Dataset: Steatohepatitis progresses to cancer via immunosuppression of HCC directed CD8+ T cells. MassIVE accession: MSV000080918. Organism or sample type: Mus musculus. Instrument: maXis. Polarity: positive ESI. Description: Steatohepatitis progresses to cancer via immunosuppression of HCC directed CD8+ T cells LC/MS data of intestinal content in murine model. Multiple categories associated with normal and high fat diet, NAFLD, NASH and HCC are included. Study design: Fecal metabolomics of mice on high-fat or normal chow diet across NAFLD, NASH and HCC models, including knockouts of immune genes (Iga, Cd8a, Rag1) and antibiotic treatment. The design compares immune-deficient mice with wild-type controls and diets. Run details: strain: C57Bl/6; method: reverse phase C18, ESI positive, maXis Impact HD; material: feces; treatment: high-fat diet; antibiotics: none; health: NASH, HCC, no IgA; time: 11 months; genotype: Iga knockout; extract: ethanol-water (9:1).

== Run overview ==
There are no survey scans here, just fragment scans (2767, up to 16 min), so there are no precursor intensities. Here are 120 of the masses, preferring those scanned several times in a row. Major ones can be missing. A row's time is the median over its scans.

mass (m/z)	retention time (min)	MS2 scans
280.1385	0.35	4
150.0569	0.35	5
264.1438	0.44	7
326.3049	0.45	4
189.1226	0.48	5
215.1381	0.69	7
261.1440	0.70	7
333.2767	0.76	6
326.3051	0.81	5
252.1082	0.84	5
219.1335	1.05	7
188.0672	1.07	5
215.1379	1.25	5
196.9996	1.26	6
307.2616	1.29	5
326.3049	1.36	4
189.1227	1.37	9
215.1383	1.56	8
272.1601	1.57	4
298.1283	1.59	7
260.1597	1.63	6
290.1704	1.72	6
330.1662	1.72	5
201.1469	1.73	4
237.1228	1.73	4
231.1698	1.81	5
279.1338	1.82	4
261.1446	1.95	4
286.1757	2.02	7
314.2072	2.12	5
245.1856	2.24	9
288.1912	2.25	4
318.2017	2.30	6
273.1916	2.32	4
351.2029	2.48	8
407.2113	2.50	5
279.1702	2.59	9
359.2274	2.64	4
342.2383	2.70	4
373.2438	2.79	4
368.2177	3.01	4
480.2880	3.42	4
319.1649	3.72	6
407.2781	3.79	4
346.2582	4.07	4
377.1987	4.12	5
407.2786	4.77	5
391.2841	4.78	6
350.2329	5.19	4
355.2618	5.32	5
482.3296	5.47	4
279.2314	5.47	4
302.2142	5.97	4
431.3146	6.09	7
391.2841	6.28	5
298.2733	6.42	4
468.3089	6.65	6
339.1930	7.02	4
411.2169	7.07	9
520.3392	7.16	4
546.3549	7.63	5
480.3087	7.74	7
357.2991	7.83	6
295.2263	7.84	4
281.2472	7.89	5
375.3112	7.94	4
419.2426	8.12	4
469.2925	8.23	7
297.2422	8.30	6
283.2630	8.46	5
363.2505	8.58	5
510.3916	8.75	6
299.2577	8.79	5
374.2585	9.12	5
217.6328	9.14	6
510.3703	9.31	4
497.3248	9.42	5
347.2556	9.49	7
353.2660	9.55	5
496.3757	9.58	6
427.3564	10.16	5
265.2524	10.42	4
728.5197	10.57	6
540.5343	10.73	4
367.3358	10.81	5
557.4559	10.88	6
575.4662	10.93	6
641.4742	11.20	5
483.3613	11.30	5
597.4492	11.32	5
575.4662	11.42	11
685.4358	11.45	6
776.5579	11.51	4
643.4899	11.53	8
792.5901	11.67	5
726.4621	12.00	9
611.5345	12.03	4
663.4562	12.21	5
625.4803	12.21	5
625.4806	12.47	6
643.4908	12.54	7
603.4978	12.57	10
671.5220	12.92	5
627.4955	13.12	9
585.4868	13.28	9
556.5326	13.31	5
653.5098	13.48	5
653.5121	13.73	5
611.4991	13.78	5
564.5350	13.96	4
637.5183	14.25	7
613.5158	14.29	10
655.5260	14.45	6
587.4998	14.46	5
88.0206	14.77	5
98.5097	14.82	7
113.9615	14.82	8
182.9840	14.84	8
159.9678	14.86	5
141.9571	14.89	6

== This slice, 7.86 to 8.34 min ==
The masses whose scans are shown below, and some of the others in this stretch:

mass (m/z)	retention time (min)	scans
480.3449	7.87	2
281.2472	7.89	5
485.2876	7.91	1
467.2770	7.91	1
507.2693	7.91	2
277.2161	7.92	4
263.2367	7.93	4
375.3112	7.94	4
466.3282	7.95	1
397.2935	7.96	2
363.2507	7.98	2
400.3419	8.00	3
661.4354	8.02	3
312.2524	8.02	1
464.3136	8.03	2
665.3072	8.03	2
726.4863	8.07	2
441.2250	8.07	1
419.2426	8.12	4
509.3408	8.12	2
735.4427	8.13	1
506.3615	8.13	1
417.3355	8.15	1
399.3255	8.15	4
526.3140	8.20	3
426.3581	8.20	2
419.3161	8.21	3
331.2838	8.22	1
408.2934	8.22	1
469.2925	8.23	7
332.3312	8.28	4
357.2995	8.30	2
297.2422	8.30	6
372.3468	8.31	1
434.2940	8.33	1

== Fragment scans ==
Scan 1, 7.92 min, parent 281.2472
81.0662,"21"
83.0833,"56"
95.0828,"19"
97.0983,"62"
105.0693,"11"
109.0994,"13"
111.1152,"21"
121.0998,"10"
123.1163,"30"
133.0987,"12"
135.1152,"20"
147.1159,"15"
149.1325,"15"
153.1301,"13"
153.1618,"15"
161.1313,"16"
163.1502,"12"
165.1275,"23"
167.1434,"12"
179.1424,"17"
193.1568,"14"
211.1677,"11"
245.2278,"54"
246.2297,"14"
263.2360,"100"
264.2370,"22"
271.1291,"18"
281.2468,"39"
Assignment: The ion is C18H33O2+. A better scan would help confirm this.

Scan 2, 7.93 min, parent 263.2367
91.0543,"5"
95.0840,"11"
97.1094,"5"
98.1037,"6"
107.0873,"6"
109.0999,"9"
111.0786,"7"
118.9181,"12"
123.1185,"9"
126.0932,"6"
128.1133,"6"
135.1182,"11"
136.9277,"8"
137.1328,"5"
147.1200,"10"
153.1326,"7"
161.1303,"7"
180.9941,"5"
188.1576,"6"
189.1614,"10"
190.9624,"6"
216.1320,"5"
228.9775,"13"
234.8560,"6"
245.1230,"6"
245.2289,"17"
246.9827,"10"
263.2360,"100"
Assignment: The ion is C18H31O+. Possibly formed in the source.

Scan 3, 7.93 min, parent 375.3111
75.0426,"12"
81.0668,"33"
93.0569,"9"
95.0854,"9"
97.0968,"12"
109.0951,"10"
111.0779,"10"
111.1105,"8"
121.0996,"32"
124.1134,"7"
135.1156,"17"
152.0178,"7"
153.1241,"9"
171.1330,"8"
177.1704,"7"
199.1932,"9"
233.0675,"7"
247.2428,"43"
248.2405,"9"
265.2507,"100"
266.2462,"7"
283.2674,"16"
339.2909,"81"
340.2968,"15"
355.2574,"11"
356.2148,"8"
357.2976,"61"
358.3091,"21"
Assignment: Best ion formula, uncertain: C21H43O5+. A better scan would help confirm this.

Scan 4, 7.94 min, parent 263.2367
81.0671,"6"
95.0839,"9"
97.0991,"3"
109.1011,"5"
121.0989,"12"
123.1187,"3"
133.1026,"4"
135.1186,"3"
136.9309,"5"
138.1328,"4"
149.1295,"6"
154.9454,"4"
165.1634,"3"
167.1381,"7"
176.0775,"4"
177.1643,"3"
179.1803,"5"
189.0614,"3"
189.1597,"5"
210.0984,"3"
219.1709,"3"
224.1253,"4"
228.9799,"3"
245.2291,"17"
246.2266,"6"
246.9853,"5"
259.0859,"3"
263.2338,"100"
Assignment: The ion is C18H31O+. Possibly formed in the source.

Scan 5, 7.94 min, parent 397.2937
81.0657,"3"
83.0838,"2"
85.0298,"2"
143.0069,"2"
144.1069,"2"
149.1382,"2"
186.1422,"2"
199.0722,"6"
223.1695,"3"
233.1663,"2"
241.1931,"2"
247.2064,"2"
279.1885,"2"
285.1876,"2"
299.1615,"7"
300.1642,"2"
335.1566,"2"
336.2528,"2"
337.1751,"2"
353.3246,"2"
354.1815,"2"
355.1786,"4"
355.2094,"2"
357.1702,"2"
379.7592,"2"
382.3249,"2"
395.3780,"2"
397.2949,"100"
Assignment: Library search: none. No confident formula. Small ions: 149.1382 C5H17N4O+, 83.0838 C6H11+.

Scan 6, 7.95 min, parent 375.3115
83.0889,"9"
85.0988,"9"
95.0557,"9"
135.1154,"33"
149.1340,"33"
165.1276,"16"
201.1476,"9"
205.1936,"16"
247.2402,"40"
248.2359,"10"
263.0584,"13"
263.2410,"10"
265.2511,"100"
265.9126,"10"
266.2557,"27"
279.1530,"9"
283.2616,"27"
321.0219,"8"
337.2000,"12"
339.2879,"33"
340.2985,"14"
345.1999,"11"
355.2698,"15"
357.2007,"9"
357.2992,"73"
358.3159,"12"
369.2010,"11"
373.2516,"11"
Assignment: Probably MG 18:0;O, C21H42O5, as [M+H]+. Confidence 0.72.
Fragment ions: 357.2992: C21H41O4+ (H2O lost); 339.2879: C21H39O3+ (2 H2O lost); 283.2616: C18H35O2+ (C3H8O3 lost); 265.2511: C18H33O+; 247.2402: C18H31+; 205.1936: C15H25+; 201.1476: C11H21O3+; 165.1276: C11H17O+; 135.1154: C10H15+

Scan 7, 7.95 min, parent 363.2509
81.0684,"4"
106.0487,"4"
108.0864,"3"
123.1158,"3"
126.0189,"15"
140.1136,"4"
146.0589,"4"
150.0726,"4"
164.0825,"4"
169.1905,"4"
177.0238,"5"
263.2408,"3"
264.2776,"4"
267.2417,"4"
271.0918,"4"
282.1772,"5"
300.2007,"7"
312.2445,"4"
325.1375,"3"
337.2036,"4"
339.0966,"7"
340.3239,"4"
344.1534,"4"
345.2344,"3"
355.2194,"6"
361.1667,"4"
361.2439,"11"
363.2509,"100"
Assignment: Best ion formula, uncertain: C22H35O4+. A better scan would help confirm this.

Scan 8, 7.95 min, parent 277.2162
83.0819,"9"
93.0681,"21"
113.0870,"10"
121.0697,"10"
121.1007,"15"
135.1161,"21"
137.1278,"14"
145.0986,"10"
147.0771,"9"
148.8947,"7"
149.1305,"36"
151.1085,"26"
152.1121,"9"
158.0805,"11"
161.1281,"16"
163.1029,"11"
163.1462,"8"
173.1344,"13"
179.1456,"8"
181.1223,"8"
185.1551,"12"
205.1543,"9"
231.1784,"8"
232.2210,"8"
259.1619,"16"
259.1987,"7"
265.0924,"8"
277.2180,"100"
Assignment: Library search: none. No confident formula. Small ions: 135.1161 C10H15+, 121.1007 C9H13+.

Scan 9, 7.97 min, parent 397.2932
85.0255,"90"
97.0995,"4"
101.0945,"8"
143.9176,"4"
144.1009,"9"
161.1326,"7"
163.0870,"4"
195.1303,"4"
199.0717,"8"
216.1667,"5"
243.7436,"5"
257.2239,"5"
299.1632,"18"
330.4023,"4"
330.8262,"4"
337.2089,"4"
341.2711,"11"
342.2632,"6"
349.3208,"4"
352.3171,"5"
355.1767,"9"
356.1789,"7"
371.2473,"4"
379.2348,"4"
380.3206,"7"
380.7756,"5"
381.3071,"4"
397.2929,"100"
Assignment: Appears at about the same time as scan 6, and the two masses fit one molecule, C21H42O5, as [M+H]+ there and [M+Na]+ here. A weak lead: MG 18:0;O, C21H42O5, [M+Na]+. This ion alone may not settle the call. Confidence 0.67.
Fragment ions: 397.2929: precursor; 257.2239: C19H29+; 161.1326: C12H17+; 101.0945: C6H13O+; 85.0255: C2H6NaO2+

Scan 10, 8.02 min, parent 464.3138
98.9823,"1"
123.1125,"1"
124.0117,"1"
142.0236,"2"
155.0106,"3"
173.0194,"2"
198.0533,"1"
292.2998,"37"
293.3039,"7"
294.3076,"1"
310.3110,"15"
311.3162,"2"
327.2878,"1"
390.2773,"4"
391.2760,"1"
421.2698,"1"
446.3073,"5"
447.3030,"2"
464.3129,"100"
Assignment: Likely formula C23H46NO6P ([M+H]+, ion C23H47NO6P+). Confidence 0.98.
Fragment ions: 464.3129: precursor; 390.2773: C20H41NO4P+ (C3H6O2 lost); 292.2998: C20H38N+; 173.0194: C3H10O6P+
Possible structures for C23H46NO6P [M+H]+ (probability): CCCCCC=CCC=CCCCCCCCCNCCOP(=O)(O)OCC(O)CO (in silico), p=0.14; other, p=0.86

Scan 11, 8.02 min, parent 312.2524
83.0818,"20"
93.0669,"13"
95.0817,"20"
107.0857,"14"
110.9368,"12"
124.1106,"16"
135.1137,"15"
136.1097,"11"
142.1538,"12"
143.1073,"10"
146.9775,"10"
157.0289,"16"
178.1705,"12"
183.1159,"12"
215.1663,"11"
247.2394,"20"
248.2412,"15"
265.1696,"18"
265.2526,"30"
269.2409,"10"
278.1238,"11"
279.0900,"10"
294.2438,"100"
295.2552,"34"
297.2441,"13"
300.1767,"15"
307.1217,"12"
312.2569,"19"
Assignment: Best ion formula, uncertain: C18H34NO3+.

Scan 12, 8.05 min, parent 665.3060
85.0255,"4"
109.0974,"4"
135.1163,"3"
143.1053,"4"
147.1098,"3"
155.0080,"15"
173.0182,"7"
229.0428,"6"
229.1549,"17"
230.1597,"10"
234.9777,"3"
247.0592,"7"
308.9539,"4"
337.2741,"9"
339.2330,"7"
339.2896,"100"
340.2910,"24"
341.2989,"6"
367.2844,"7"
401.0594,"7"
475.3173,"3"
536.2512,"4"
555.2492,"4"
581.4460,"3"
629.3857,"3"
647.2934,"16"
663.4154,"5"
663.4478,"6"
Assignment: Best ion formula, uncertain: C29H55KO12P+. This ion alone may not settle the call. Confidence 0.57.
Fragment ions: 647.2934: C29H53KO11P+ (H2O lost); 401.0594: C11H23KO11P+; 339.2896: C21H39O3+; 339.2330: C16H35O7+; 337.2741: C21H37O3+; 247.0592: C13H11O5+; 143.1053: C8H15O2+

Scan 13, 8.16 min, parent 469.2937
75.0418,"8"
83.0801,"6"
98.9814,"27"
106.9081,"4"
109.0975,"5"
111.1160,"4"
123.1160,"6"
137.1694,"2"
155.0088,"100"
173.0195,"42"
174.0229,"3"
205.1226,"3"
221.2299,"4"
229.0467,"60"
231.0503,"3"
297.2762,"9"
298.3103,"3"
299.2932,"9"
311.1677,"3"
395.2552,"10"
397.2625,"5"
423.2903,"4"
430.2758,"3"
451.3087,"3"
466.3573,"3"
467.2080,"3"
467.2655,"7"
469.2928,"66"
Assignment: [M+H]+ of LPG O-16:1, C22H45O8P. Confidence 0.91.
Fragment ions: 469.2928: precursor; 395.2552: C19H40O6P+ (C3H6O2 lost); 299.2932: C19H39O2+; 297.2762: C19H37O2+; 173.0195: C3H10O6P+; 155.0088: C3H8O5P+; 123.1160: C9H15+; 111.1160: C8H15+

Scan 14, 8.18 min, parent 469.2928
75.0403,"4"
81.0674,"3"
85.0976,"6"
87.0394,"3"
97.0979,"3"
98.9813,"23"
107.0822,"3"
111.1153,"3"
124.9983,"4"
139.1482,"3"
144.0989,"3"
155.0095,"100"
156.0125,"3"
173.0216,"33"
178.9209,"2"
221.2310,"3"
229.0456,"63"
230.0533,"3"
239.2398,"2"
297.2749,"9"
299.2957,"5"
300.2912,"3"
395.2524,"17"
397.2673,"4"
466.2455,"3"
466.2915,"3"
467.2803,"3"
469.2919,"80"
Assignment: [M+H]+ of LPG O-16:1, C22H45O8P. Confidence 0.91.
Fragment ions: 469.2919: precursor; 397.2673: C19H42O6P+ (C3H4O2 lost); 395.2524: C19H40O6P+ (C3H6O2 lost); 297.2749: C19H37O2+; 229.0456: C6H14O7P+; 155.0095: C3H8O5P+; 124.9983: C2H6O4P+

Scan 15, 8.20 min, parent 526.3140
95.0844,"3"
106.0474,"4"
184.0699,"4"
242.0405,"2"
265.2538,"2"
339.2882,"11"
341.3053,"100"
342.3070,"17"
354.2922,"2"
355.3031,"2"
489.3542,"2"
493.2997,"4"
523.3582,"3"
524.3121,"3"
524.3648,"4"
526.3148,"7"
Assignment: The ion is C24H49NO9P+. Confidence 1.00. Class: Glycerophospholipids.
Fragment ions: 526.3148: precursor; 341.3053: C21H41O3+; 339.2882: C21H39O3+

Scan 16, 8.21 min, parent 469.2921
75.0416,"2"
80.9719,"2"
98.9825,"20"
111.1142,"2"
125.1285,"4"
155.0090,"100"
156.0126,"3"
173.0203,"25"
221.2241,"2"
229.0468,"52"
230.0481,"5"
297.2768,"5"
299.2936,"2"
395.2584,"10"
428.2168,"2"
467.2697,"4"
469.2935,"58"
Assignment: [M+H]+ of LPG O-16:1, C22H45O8P. Confidence 0.92.
Fragment ions: 469.2935: precursor; 297.2768: C19H37O2+; 173.0203: C3H10O6P+; 155.0090: C3H8O5P+; 98.9825: H4O4P+

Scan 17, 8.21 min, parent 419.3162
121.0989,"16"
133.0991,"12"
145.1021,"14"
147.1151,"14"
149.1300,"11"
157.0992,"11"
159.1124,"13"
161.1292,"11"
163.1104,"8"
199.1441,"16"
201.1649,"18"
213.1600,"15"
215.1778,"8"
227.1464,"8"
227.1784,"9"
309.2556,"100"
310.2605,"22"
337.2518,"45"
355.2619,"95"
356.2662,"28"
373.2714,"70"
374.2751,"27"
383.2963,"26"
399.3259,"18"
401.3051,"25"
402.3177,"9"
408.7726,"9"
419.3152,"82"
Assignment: Likely formula C26H42O4 ([M+H]+, ion C26H43O4+). Confidence 0.93.
Fragment ions: 419.3152: precursor; 401.3051: C26H41O3+ (H2O lost); 373.2714: C24H37O3+ (C2H6O lost); 355.2619: C24H35O2+; 337.2518: C24H33O+; 309.2556: C23H33+; 227.1784: C17H23+; 215.1778: C16H23+; 163.1104: C11H15O+; 157.0992: C12H13+; 147.1151: C11H15+; 133.0991: C10H13+
Possible structures for C26H42O4 [M+H]+ (probability): CCOC(=O)CCC(C)C1CCC2C3CCC4CC(O)CCC4(C)C3CC(=O)C12C (in silico), p=0.10; other, p=0.90

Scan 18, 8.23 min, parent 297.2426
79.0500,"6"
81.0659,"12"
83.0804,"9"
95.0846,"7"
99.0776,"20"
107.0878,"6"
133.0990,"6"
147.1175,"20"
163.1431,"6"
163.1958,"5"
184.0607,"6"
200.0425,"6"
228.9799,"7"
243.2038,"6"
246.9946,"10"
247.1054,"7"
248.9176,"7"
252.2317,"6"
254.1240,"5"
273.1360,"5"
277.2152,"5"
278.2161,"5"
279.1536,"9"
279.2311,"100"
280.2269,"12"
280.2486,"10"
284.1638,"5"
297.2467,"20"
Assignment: The ion is C18H33O3+. Confidence 1.00.
Fragment ions: 279.2311: C18H31O2+ (H2O lost); 95.0846: C7H11+

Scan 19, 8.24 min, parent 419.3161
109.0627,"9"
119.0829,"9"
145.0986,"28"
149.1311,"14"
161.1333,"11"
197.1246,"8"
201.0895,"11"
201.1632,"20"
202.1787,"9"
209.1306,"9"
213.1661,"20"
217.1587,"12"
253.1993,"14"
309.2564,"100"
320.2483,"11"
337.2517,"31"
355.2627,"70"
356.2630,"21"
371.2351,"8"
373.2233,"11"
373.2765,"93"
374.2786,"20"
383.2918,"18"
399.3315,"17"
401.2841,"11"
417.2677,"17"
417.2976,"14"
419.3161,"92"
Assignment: Likely formula C26H42O4 ([M+H]+, ion C26H43O4+). Confidence 0.91.
Fragment ions: 419.3161: precursor; 383.2918: C26H39O2+ (2 H2O lost); 355.2627: C24H35O2+; 337.2517: C24H33O+; 320.2483: C24H32+•; 309.2564: C23H33+; 217.1587: C15H21O+; 209.1306: C16H17+; 201.1632: C15H21+; 201.0895: C13H13O2+; 149.1311: C11H17+
Possible structures for C26H42O4 [M+H]+ (probability): CCOC(=O)CCC(C)C1CCC2C3CCC4CC(O)CCC4(C)C3CC(=O)C12C (in silico), p=0.10; other, p=0.90

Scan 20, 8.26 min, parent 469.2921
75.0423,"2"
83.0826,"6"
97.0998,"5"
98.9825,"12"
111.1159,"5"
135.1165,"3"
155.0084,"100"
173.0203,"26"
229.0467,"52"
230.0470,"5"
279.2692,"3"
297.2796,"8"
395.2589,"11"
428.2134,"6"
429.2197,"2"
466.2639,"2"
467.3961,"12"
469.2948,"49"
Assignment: [M+H]+ of LPG O-16:1, C22H45O8P. Confidence 0.92.
Fragment ions: 469.2948: precursor; 173.0203: C3H10O6P+; 155.0084: C3H8O5P+; 111.1159: C8H15+; 98.9825: H4O4P+; 97.0998: C7H13+

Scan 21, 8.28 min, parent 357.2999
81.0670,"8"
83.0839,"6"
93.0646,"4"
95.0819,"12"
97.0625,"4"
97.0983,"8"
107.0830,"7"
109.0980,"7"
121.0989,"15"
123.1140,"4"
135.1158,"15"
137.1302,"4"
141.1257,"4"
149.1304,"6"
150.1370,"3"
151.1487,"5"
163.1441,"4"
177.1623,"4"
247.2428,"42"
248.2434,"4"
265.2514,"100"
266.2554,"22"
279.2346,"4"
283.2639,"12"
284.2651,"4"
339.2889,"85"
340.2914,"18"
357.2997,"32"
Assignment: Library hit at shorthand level: MG 18:1 | C21H40O4 | [M+H]+.
Fragment ions: 357.2997: precursor; 339.2889: C21H39O3+ (H2O lost); 265.2514: C18H33O+ (C3H8O3 lost); 177.1623: C13H21+; 149.1304: C11H17+; 135.1158: C10H15+; 83.0839: C6H11+

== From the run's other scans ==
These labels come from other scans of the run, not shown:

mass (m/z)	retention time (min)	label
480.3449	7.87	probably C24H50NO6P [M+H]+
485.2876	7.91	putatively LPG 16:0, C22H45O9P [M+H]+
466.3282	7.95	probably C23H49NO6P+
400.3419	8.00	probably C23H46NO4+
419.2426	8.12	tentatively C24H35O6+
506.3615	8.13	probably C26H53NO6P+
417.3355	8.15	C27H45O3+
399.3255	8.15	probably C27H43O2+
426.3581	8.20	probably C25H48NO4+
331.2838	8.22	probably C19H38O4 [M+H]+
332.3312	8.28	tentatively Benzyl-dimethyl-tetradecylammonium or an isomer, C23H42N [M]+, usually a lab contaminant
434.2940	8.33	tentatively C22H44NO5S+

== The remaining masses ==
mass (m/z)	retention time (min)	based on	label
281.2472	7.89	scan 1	probably C18H33O2+
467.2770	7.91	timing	probably [M+H-H2O]+ of the molecule that gives 485.2876 (putatively LPG 16:0)
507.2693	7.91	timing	probably [M+Na]+ of the molecule that gives 485.2876 (putatively LPG 16:0)
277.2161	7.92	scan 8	unassigned
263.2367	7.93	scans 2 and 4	probably C18H31O+
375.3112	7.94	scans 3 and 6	likely MG 18:0;O, C21H42O5 [M+H]+
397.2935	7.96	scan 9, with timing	probably [M+Na]+ of the molecule that gives 375.3112 (likely MG 18:0;O)
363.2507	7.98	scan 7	tentatively C22H35O4+
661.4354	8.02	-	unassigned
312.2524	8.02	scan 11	tentatively C18H34NO3+
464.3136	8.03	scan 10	probably C23H46NO6P [M+H]+
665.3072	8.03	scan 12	tentatively C29H55KO12P+
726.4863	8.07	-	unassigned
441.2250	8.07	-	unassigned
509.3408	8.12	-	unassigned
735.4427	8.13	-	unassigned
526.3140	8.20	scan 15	C24H49NO9P+
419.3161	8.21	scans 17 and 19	probably C26H42O4 [M+H]+
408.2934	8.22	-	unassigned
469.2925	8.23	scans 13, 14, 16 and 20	LPG O-16:1, C22H45O8P [M+H]+
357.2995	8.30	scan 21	putatively MG 18:1, C21H40O4 [M+H]+
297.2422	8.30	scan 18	C18H33O3+
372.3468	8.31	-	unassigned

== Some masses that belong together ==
- At 7.91 min, 3 masses probably come from one molecule, putatively LPG 16:0 (C22H45O9P): 485.2876 [M+H]+, 507.2693 [M+Na]+ and 467.2770 [M+H-H2O]+.
- At 7.94 min, 2 masses probably come from one molecule, likely MG 18:0;O (C21H42O5): 375.3112 [M+H]+ and 397.2935 [M+Na]+.